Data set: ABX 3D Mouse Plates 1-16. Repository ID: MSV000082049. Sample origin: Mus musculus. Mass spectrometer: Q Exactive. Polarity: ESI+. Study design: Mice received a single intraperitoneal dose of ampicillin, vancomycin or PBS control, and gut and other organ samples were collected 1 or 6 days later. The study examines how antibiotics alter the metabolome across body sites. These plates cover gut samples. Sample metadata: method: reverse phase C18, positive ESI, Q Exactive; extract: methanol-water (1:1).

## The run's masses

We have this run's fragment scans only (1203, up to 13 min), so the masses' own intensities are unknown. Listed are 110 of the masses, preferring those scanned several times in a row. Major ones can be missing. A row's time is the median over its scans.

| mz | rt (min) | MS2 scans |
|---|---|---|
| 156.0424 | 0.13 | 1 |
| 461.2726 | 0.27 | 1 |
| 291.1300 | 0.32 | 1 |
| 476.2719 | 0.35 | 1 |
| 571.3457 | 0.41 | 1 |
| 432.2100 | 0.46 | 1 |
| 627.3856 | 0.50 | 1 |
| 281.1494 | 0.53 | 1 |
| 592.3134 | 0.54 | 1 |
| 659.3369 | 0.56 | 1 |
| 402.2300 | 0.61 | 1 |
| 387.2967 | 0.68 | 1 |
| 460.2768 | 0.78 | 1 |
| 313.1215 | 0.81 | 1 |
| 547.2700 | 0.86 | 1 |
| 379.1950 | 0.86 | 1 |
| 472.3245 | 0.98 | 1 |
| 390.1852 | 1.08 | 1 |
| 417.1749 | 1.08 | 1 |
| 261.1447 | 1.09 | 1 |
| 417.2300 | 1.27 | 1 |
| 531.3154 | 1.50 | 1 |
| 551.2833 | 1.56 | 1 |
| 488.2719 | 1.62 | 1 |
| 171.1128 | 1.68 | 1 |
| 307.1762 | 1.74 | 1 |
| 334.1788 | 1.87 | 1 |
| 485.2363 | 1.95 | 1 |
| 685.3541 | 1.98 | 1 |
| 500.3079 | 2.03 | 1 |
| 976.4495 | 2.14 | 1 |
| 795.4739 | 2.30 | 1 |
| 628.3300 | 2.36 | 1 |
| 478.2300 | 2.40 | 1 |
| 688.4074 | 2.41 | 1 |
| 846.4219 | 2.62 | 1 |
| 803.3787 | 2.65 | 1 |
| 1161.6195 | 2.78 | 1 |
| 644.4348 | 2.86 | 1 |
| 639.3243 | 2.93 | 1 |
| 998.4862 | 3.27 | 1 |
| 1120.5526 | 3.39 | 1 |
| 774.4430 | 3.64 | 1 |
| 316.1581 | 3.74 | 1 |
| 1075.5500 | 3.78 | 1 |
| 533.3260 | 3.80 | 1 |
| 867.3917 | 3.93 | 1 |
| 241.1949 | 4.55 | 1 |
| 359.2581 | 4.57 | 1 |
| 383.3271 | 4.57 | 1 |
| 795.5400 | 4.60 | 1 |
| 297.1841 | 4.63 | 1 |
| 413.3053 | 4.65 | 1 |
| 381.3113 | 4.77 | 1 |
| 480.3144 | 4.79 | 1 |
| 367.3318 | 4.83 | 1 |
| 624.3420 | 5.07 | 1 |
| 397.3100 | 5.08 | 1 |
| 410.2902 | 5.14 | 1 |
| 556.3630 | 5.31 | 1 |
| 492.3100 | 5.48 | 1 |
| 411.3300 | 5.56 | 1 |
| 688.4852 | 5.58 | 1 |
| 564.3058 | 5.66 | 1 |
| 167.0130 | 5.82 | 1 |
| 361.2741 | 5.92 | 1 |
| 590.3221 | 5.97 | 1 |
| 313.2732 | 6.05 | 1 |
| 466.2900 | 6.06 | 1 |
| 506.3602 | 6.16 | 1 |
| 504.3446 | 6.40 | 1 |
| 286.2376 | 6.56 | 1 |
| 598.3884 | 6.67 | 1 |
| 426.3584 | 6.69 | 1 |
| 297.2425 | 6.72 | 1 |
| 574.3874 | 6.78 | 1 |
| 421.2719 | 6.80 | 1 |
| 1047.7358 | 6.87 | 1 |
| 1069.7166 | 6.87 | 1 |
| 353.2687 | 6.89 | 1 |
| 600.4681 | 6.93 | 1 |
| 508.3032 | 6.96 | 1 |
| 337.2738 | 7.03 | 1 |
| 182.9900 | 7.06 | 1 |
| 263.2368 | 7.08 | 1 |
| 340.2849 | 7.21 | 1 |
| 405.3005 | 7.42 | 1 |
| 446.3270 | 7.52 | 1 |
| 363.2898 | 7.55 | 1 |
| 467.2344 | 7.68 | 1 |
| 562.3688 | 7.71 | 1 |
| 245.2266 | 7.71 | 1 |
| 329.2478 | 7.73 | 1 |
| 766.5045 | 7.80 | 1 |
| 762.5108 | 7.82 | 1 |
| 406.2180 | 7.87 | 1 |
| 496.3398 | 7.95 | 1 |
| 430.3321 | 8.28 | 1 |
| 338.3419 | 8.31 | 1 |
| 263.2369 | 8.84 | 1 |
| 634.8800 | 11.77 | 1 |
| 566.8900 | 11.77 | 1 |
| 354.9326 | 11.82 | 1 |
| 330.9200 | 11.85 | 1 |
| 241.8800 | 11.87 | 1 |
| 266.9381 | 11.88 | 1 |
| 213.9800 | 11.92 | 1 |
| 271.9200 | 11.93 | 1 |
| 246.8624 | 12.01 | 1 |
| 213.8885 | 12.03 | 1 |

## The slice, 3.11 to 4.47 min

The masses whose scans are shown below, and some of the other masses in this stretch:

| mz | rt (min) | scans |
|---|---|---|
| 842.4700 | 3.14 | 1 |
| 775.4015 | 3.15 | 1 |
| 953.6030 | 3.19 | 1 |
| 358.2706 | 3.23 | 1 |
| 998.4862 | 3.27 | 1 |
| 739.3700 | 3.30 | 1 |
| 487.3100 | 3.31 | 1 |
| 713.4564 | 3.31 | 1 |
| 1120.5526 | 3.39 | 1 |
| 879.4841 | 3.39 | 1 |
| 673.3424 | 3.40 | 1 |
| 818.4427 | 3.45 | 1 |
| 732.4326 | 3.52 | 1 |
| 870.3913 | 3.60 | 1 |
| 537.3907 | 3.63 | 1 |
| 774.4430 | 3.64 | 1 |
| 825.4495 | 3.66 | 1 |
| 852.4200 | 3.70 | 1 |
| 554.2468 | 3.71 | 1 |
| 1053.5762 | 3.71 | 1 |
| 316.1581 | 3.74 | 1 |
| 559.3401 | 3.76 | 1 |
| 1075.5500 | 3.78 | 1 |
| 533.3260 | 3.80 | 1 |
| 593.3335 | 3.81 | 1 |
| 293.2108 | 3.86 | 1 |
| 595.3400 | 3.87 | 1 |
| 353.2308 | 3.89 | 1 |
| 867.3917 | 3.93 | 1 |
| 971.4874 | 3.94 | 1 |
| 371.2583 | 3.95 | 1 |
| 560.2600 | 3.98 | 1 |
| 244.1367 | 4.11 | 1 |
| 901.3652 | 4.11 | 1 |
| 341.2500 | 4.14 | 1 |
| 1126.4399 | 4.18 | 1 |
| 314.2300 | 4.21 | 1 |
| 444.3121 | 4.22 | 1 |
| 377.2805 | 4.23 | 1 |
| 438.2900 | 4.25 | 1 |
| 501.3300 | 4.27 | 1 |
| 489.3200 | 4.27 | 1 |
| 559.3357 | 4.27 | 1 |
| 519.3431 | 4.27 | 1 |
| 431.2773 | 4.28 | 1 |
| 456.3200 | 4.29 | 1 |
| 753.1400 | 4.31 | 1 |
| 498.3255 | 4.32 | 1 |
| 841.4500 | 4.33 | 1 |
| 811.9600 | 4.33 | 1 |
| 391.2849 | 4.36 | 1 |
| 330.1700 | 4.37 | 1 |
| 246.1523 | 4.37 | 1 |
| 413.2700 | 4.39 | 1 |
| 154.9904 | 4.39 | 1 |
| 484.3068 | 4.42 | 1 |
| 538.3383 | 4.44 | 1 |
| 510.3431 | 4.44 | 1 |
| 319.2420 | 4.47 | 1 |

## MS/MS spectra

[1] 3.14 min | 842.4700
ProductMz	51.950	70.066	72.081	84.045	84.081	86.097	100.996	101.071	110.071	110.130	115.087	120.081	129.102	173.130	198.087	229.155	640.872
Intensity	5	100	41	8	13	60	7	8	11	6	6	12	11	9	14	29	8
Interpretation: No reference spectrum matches. Formula: undetermined. Low-mass fragments fit 120.081 C8H10N+, 115.087 C5H11N2O+, 110.071 C5H8N3+, 101.071 C4H9N2O+, 86.097 C5H12N+, 84.081 C5H10N+, 84.045 C4H6NO+, 72.081 C4H10N+, 70.066 C4H8N+. Commonly read as 86.097 (leucine or isoleucine immonium), 70.066 (proline immonium), though other structures fit.

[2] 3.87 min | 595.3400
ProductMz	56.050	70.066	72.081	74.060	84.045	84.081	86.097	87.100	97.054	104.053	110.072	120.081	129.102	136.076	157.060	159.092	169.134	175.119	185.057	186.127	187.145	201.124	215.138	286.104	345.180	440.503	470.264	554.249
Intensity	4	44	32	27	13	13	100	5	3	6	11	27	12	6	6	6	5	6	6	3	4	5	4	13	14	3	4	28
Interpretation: Tentative composition C33H45N4O6+. The selected precursor is its M+2 isotope peak.

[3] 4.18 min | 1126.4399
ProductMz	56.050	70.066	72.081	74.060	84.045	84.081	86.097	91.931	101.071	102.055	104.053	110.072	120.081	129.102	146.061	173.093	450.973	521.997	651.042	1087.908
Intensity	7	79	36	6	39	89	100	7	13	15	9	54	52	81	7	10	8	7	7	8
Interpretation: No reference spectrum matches. Formula: undetermined. Low-mass fragments fit 173.093 C7H13N2O3+, 129.102 C6H13N2O+, 120.081 C8H10N+, 110.072 C5H8N3+, 102.055 C4H8NO2+, 101.071 C4H9N2O+, 86.097 C5H12N+, 84.081 C5H10N+, 84.045 C4H6NO+, 74.060 C3H8NO+, 72.081 C4H10N+, 70.066 C4H8N+, 56.050 C3H6N+. Commonly read as 120.081 (phenylalanine immonium), 110.072 (histidine immonium), 86.097 (leucine or isoleucine immonium), though other structures fit.

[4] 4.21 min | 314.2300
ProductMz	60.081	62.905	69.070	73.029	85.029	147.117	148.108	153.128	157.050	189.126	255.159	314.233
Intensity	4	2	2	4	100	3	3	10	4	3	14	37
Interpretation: Tentative composition C15H33NNaO4+. This ion alone may not settle the call.
Annotated peaks: m/z 85.029 C4H5O2+; m/z 153.128 C10H17O+; m/z 314.233 precursor

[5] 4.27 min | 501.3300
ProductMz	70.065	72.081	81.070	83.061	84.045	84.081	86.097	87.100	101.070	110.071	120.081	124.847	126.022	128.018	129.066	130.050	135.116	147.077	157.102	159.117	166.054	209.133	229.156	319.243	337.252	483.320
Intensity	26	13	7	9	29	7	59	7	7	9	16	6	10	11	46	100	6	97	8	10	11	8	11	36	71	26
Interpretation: Tentative composition C29H45N2O5+. A better scan would help confirm this.
Annotated peaks: m/z 70.065 C4H8N+; m/z 72.081 C4H10N+; m/z 81.070 C6H9+; m/z 83.061 C4H7N2+; m/z 84.045 C4H6NO+; m/z 84.081 C5H10N+; m/z 86.097 C5H12N+; m/z 101.070 C4H9N2O+; m/z 120.081 C8H10N+; m/z 129.066 C5H9N2O2+; m/z 130.050 C5H8NO3+; m/z 135.116 C10H15+; m/z 147.077 C5H11N2O3+; m/z 157.102 C12H13+; m/z 159.117 C12H15+; m/z 209.133 C16H17+; m/z 319.243 C24H31+; m/z 337.252 C24H33O+

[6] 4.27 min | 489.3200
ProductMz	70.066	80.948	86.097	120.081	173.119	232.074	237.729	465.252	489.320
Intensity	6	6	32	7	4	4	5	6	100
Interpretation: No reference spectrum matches. Formula: undetermined. Low-mass fragments fit 120.081 C8H10N+, 86.097 C5H12N+, 70.066 C4H8N+. Commonly read as 120.081 (phenylalanine immonium), 86.097 (leucine or isoleucine immonium), 70.066 (proline immonium), though other structures fit.

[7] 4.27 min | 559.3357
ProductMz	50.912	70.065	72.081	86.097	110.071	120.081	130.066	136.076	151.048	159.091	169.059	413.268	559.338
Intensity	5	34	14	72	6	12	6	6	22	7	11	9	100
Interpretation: Likely Gln-CA, CC(CCC(=O)NC(CCC(N)=O)C(=O)O)C1CCC2C3C(O)CC4CC(O)CCC4(C)C3CC(O)C12C or a close isomer (C29H48N2O7, [M+Na]+). Likely class: Steroids and steroid derivatives.
Annotated peaks: m/z 70.065 C4H8N+; m/z 72.081 C4H10N+; m/z 86.097 C5H12N+; m/z 120.081 C8H10N+; m/z 130.066 C9H8N+; m/z 136.076 C8H10NO+; m/z 151.048 C5H8N2NaO2+; m/z 159.091 C10H11N2+; m/z 169.059 C5H10N2NaO3+; m/z 559.338 precursor

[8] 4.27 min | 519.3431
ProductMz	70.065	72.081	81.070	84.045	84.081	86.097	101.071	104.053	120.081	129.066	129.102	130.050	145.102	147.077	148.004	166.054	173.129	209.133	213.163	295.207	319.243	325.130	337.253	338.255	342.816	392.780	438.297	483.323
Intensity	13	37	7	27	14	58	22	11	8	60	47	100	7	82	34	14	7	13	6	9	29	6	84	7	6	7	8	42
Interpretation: [M+H-H2O]+ of C29H48N2O7; a weak lead is Gln-CA, CC(CCC(=O)NC(CCC(N)=O)C(=O)O)C1CCC2C3C(O)CC4CC(O)CCC4(C)C3CC(O)C12C or something close to it. Likely class: Steroids and steroid derivatives.
Annotated peaks: m/z 70.065 C4H8N+; m/z 72.081 C4H10N+; m/z 81.070 C6H9+; m/z 84.045 C4H6NO+; m/z 84.081 C5H10N+; m/z 86.097 C5H12N+; m/z 101.071 C4H9N2O+; m/z 120.081 C8H10N+; m/z 129.066 C5H9N2O2+; m/z 129.102 C6H13N2O+; m/z 130.050 C5H8NO3+; m/z 145.102 C11H13+; m/z 147.077 C5H11N2O3+; m/z 166.054 C11H6N2+•; m/z 173.129 C8H17N2O2+; m/z 209.133 C16H17+; m/z 295.207 C21H27O+; m/z 337.253 C24H33O+; m/z 483.323 C29H43N2O4+ loss of 2 H2O

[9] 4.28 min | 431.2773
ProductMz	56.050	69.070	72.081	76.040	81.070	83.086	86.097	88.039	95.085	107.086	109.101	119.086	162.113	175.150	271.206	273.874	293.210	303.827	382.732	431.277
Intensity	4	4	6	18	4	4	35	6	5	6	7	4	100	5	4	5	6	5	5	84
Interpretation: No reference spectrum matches. Formula: undetermined. Low-mass fragments fit 162.113 C7H16NO3+, 109.101 C8H13+, 107.086 C8H11+, 95.085 C7H11+, 88.039 C3H6NO2+, 86.097 C5H12N+, 76.040 C2H6NO2+, 72.081 C4H10N+. Commonly read as 86.097 (leucine or isoleucine immonium), though other structures fit.

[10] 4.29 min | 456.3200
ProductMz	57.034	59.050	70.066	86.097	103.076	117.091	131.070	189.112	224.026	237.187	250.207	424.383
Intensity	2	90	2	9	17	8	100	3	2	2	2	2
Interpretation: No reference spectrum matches. Formula: undetermined. Low-mass fragments fit 131.070 C6H11O3+, 117.091 C6H13O2+, 103.076 C5H11O2+, 86.097 C5H12N+, 59.050 C3H7O+.

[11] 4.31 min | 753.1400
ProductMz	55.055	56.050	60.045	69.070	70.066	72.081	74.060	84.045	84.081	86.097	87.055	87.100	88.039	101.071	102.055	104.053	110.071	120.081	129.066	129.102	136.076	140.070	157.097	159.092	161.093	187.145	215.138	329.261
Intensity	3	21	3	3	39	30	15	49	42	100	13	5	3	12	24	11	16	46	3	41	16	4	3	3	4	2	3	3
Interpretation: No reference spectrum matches. Formula: undetermined. Low-mass fragments fit 136.076 C8H10NO+, 129.102 C6H13N2O+, 120.081 C8H10N+, 110.071 C5H8N3+, 102.055 C4H8NO2+, 101.071 C4H9N2O+, 87.055 C3H7N2O+, 86.097 C5H12N+, 84.081 C5H10N+, 84.045 C4H6NO+, 74.060 C3H8NO+, 72.081 C4H10N+, 70.066 C4H8N+, 56.050 C3H6N+. Commonly read as 136.076 (tyrosine immonium), 120.081 (phenylalanine immonium), 110.071 (histidine immonium), though other structures fit.

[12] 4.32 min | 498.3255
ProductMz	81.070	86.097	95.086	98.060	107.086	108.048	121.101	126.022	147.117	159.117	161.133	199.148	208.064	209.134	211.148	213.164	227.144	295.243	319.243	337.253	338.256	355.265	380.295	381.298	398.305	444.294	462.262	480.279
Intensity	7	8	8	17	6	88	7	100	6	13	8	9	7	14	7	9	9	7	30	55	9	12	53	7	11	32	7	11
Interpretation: [M+H]+ of C27H47NO5S; best candidate, uncertain: CC(CCC(=O)NCCS(C)=O)C1CCC2C3C(O)CC4CC(O)CCC4(C)C3CC(O)C12C. Likely class: Steroids and steroid derivatives.
Annotated peaks: m/z 81.070 C6H9+; m/z 86.097 C5H12N+; m/z 95.086 C7H11+; m/z 98.060 C5H8NO+; m/z 107.086 C8H11+; m/z 108.048 C3H10NOS+; m/z 121.101 C9H13+; m/z 126.022 C2H8NO3S+; m/z 147.117 C11H15+; m/z 159.117 C12H15+; m/z 161.133 C12H17+; m/z 199.148 C15H19+; m/z 208.064 C7H14NO4S+; m/z 209.134 C16H17+; m/z 211.148 C16H19+; m/z 213.164 C16H21+; m/z 227.144 C16H19O+; m/z 319.243 C24H31+; m/z 337.253 C24H33O+; m/z 380.295 C26H38NO+; m/z 398.305 C26H40NO2+; m/z 444.294 C27H42NO2S+ loss of 3 H2O
Chance of each structure for C27H47NO5S [M+H]+: 0.69 CC(CCC(=O)NCCS(C)=O)C1CCC2C3C(O)CC4CC(O)CCC4(C)C3CC(O)C12C; 0.31 none of these

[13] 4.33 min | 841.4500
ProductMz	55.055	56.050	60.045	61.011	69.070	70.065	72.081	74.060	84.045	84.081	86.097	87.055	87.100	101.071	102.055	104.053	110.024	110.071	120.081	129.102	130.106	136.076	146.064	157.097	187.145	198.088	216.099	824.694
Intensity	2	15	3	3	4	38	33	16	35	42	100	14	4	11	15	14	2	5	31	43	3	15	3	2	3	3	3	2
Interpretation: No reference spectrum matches. Formula: undetermined. Low-mass fragments fit 136.076 C8H10NO+, 129.102 C6H13N2O+, 120.081 C8H10N+, 102.055 C4H8NO2+, 101.071 C4H9N2O+, 87.055 C3H7N2O+, 86.097 C5H12N+, 84.081 C5H10N+, 84.045 C4H6NO+, 74.060 C3H8NO+, 72.081 C4H10N+, 70.065 C4H8N+, 56.050 C3H6N+. Commonly read as 120.081 (phenylalanine immonium), 86.097 (leucine or isoleucine immonium), 84.081 (lysine or pipecolate immonium), though other structures fit.

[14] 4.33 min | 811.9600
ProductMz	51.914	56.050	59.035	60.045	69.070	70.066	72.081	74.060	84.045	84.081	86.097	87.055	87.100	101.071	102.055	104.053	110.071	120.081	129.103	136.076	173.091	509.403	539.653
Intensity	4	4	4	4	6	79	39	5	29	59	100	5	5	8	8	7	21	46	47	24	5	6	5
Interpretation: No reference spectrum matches. Formula: undetermined. Low-mass fragments fit 136.076 C8H10NO+, 129.103 C6H13N2O+, 120.081 C8H10N+, 110.071 C5H8N3+, 102.055 C4H8NO2+, 101.071 C4H9N2O+, 87.055 C3H7N2O+, 86.097 C5H12N+, 84.081 C5H10N+, 84.045 C4H6NO+, 74.060 C3H8NO+, 72.081 C4H10N+, 70.066 C4H8N+, 69.070 C5H9+. Commonly read as 136.076 (tyrosine immonium), 120.081 (phenylalanine immonium), 110.071 (histidine immonium), though other structures fit.

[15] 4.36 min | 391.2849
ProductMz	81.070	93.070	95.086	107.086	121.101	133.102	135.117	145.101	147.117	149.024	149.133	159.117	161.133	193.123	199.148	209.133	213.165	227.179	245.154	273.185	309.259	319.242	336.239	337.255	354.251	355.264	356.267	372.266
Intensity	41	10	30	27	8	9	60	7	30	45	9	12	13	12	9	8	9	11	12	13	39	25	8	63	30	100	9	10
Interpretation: Ion C24H39O4+, likely [M+H]+ of C24H38O4; structure open.
Annotated peaks: m/z 81.070 C6H9+; m/z 93.070 C7H9+; m/z 95.086 C7H11+; m/z 107.086 C8H11+; m/z 121.101 C9H13+; m/z 133.102 C10H13+; m/z 135.117 C10H15+; m/z 145.101 C11H13+; m/z 147.117 C11H15+; m/z 149.024 C8H5O3+; m/z 149.133 C11H17+; m/z 159.117 C12H15+; m/z 161.133 C12H17+; m/z 193.123 C12H17O2+; m/z 199.148 C15H19+; m/z 209.133 C16H17+; m/z 213.165 C16H21+; m/z 227.179 C17H23+; m/z 245.154 C16H21O2+; m/z 273.185 C18H25O2+; m/z 309.259 C23H33+; m/z 319.242 C24H31+; m/z 355.264 C24H35O2+ loss of 2 H2O
Chance of each structure for C24H38O4 [M+H]+: 0.06 3beta,6beta-Dihydroxychol-4-en-24-oic Acid, CC(CCC(=O)O)C1CCC2C3CC(O)C4=CC(O)CCC4(C)C3CCC12C; 0.06 3beta,7beta-Dihydroxychol-5-en-24-oic Acid, CC(CCC(=O)O)C1CCC2C3C(O)C=C4CC(O)CCC4(C)C3CCC12C; 0.88 none of these

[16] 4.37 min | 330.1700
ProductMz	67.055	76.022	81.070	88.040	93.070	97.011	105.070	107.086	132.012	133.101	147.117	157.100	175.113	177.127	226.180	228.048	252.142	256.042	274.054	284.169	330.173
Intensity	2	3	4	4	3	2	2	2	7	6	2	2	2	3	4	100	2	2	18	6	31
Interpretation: Tentative composition C19H24NO4+. A better scan would help confirm this. Some main peaks are unassigned, so the spectrum may be mixed.

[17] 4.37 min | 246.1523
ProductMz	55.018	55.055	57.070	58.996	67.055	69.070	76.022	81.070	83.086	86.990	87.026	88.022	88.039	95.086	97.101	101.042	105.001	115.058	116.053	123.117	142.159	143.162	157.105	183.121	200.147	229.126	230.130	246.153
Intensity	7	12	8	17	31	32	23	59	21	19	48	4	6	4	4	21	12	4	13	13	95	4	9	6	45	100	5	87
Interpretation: [M+H]+ of C12H23NO2S, probably 2-octyl-1,3-thiazolidine-4-carboxylic acid, CCCCCCCCC1NC(C(=O)O)CS1. Likely class: Carboxylic acids and derivatives.
Annotated peaks: m/z 55.018 C3H3O+; m/z 55.055 C4H7+; m/z 57.070 C4H9+ (*CCCC); m/z 58.996 C2H3S+; m/z 67.055 C5H7+; m/z 69.070 C5H9+; m/z 76.022 C2H6NS+; m/z 81.070 C6H9+; m/z 83.086 C6H11+; m/z 86.990 C3H3OS+; m/z 87.026 C4H7S+; m/z 88.022 C3H6NS+; m/z 88.039 C3H6NO2+; m/z 97.101 C7H13+; m/z 101.042 C5H9S+; m/z 105.001 C3H5O2S+; m/z 116.053 C5H10NS+; m/z 123.117 C9H15+; m/z 142.159 C9H20N+; m/z 157.105 C9H17S+ loss of C3H7NO2; m/z 183.121 C11H19S+ loss of CH5NO2; m/z 200.147 C11H22NS+ loss of CH2O2; m/z 229.126 C12H21O2S+ loss of NH3; m/z 246.153 precursor
Chance of each structure for C12H23NO2S [M+H]+: 0.70 2-octyl-1,3-thiazolidine-4-carboxylic acid, CCCCCCCCC1NC(C(=O)O)CS1; 0.30 none of these

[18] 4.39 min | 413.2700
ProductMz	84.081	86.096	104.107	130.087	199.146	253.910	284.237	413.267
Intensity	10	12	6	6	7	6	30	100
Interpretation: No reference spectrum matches. Formula: undetermined. Low-mass fragments fit 130.087 C6H12NO2+, 104.107 C5H14NO+, 86.096 C5H12N+, 84.081 C5H10N+. Commonly read as 104.107 (choline), 86.096 (leucine or isoleucine immonium), 84.081 (lysine or pipecolate immonium), though other structures fit.

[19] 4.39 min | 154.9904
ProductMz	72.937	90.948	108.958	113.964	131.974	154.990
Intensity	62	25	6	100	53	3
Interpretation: Likely inorganic or metal-containing ion.

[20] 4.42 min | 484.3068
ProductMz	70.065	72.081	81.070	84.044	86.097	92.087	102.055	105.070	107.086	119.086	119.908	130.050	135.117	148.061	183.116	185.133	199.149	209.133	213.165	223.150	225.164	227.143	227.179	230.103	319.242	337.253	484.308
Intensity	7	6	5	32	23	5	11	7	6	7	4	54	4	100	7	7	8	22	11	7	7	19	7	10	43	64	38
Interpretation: Tentative composition C29H42NO5+. Likely class: Steroids and steroid derivatives.
Annotated peaks: m/z 70.065 C4H8N+; m/z 72.081 C4H10N+; m/z 81.070 C6H9+; m/z 84.044 C4H6NO+; m/z 86.097 C5H12N+; m/z 102.055 C4H8NO2+; m/z 105.070 C8H9+; m/z 107.086 C8H11+; m/z 119.086 C9H11+; m/z 130.050 C5H8NO3+; m/z 135.117 C10H15+; m/z 148.061 C5H10NO4+; m/z 183.116 C14H15+; m/z 185.133 C14H17+; m/z 199.149 C15H19+; m/z 209.133 C16H17+; m/z 213.165 C16H21+; m/z 225.164 C17H21+; m/z 227.143 C16H19O+; m/z 227.179 C17H23+; m/z 230.103 C10H16NO5+; m/z 319.242 C24H31+; m/z 337.253 C24H33O+; m/z 484.308 precursor

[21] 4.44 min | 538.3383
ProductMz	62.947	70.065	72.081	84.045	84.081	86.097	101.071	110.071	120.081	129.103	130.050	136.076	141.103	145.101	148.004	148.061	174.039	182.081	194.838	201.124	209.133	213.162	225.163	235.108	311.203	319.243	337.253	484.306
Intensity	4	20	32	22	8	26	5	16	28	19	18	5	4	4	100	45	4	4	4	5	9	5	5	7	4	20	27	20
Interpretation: Likely Glu-CA, CC(CCC(=O)NC(CCC(=O)O)C(=O)O)C1CCC2C3C(O)CC4CC(O)CCC4(C)C3CC(O)C12C or a close isomer (C29H47NO8, [M+H]+). Likely class: Steroids and steroid derivatives. A better scan would help confirm this.
Annotated peaks: m/z 70.065 C4H8N+; m/z 72.081 C4H10N+; m/z 84.045 C4H6NO+; m/z 84.081 C5H10N+; m/z 86.097 C5H12N+; m/z 120.081 C8H10N+; m/z 130.050 C5H8NO3+; m/z 136.076 C8H10NO+; m/z 145.101 C11H13+; m/z 148.061 C5H10NO4+; m/z 174.039 C6H8NO5+; m/z 182.081 C9H12NO3+; m/z 209.133 C16H17+; m/z 225.163 C17H21+; m/z 484.306 C29H42NO5+ loss of 3 H2O
Chance of each structure for C29H47NO8 [M+H]+: 0.34 Glu-CA, CC(CCC(=O)NC(CCC(=O)O)C(=O)O)C1CCC2C3C(O)CC4CC(O)CCC4(C)C3CC(O)C12C; 0.66 none of these

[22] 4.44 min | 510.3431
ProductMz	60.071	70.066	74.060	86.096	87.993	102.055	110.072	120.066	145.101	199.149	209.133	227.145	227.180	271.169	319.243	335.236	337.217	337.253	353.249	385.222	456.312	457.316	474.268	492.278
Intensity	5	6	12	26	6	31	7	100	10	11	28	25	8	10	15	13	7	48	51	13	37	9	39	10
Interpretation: Likely Thr-CA, CC(O)C(NC(=O)CCC(C)C1CCC2C3C(O)CC4CC(O)CCC4(C)C3CC(O)C12C)C(=O)O or a close isomer (C28H47NO7, [M+H]+). Likely class: Steroids and steroid derivatives.
Annotated peaks: m/z 70.066 C4H8N+; m/z 74.060 C3H8NO+; m/z 86.096 C5H12N+; m/z 102.055 C4H8NO2+; m/z 120.066 C4H10NO3+; m/z 145.101 C11H13+; m/z 199.149 C15H19+; m/z 209.133 C16H17+; m/z 227.180 C17H23+; m/z 271.169 C18H23O2+; m/z 385.222 C20H33O7+; m/z 456.312 C28H42NO4+ loss of 3 H2O

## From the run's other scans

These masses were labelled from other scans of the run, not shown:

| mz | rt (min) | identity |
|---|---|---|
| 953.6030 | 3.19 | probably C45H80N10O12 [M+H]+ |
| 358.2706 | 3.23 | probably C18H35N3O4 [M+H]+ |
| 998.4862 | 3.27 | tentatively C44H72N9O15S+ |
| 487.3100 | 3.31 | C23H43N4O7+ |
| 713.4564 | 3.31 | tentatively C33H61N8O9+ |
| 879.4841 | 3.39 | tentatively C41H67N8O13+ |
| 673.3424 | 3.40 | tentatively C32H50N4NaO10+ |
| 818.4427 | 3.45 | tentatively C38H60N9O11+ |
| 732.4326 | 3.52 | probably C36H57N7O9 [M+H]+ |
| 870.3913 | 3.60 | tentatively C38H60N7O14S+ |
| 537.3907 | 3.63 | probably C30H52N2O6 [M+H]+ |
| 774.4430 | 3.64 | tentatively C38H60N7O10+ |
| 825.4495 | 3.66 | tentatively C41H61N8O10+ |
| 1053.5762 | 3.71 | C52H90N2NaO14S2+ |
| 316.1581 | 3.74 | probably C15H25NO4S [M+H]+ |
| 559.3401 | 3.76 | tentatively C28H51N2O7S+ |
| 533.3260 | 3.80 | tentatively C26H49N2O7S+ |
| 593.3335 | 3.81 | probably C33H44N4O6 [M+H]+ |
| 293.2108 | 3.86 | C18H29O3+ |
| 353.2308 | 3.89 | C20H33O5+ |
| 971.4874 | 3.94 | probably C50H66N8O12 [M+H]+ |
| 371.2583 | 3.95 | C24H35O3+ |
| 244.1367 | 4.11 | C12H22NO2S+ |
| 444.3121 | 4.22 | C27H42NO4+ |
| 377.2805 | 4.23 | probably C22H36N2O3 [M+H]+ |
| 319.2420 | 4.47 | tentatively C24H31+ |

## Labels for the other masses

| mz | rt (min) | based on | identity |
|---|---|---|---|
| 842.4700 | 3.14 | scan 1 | unknown |
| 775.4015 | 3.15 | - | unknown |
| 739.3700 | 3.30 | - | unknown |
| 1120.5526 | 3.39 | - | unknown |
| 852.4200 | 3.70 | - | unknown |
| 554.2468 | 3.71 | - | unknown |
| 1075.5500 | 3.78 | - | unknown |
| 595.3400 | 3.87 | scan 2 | perhaps an isotope peak of C33H45N4O6+ |
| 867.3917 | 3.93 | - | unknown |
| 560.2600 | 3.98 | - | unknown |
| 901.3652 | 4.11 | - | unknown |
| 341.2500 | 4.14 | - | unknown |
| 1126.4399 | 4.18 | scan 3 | unknown |
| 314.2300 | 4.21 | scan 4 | tentatively C15H33NNaO4+ |
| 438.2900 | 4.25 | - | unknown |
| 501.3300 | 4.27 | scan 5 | tentatively C29H45N2O5+ |
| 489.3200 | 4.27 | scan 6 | unknown |
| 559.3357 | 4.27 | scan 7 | likely Gln-CA or an isomer, C29H48N2O7 [M+Na]+ |
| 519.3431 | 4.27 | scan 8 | tentatively Gln-CA or an isomer, C29H48N2O7 [M+H-H2O]+ |
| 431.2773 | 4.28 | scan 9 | unknown |
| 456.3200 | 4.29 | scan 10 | unknown |
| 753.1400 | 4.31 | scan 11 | unknown |
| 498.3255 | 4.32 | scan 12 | tentatively CC(CCC(=O)NCCS(C)=O)C1CCC2C3C(O)CC4CC(O)CCC4(C)C3CC(O)C12C, C27H47NO5S [M+H]+ |
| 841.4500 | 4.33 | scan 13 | unknown |
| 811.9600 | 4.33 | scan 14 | unknown |
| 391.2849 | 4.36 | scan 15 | probably C24H38O4 [M+H]+ |
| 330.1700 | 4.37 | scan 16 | tentatively C19H24NO4+ (the spectrum may be mixed) |
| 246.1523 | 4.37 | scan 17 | likely 2-octyl-1,3-thiazolidine-4-carboxylic acid, C12H23NO2S [M+H]+ |
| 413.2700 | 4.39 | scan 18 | unknown |
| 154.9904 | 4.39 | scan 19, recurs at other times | probably an inorganic or metal-containing ion (perhaps background, or a peak's tail) |
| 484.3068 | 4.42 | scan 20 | tentatively C29H42NO5+ |
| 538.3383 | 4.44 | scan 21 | likely Glu-CA or an isomer, C29H47NO8 [M+H]+ |
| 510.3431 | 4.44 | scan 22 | likely Thr-CA or an isomer, C28H47NO7 [M+H]+ |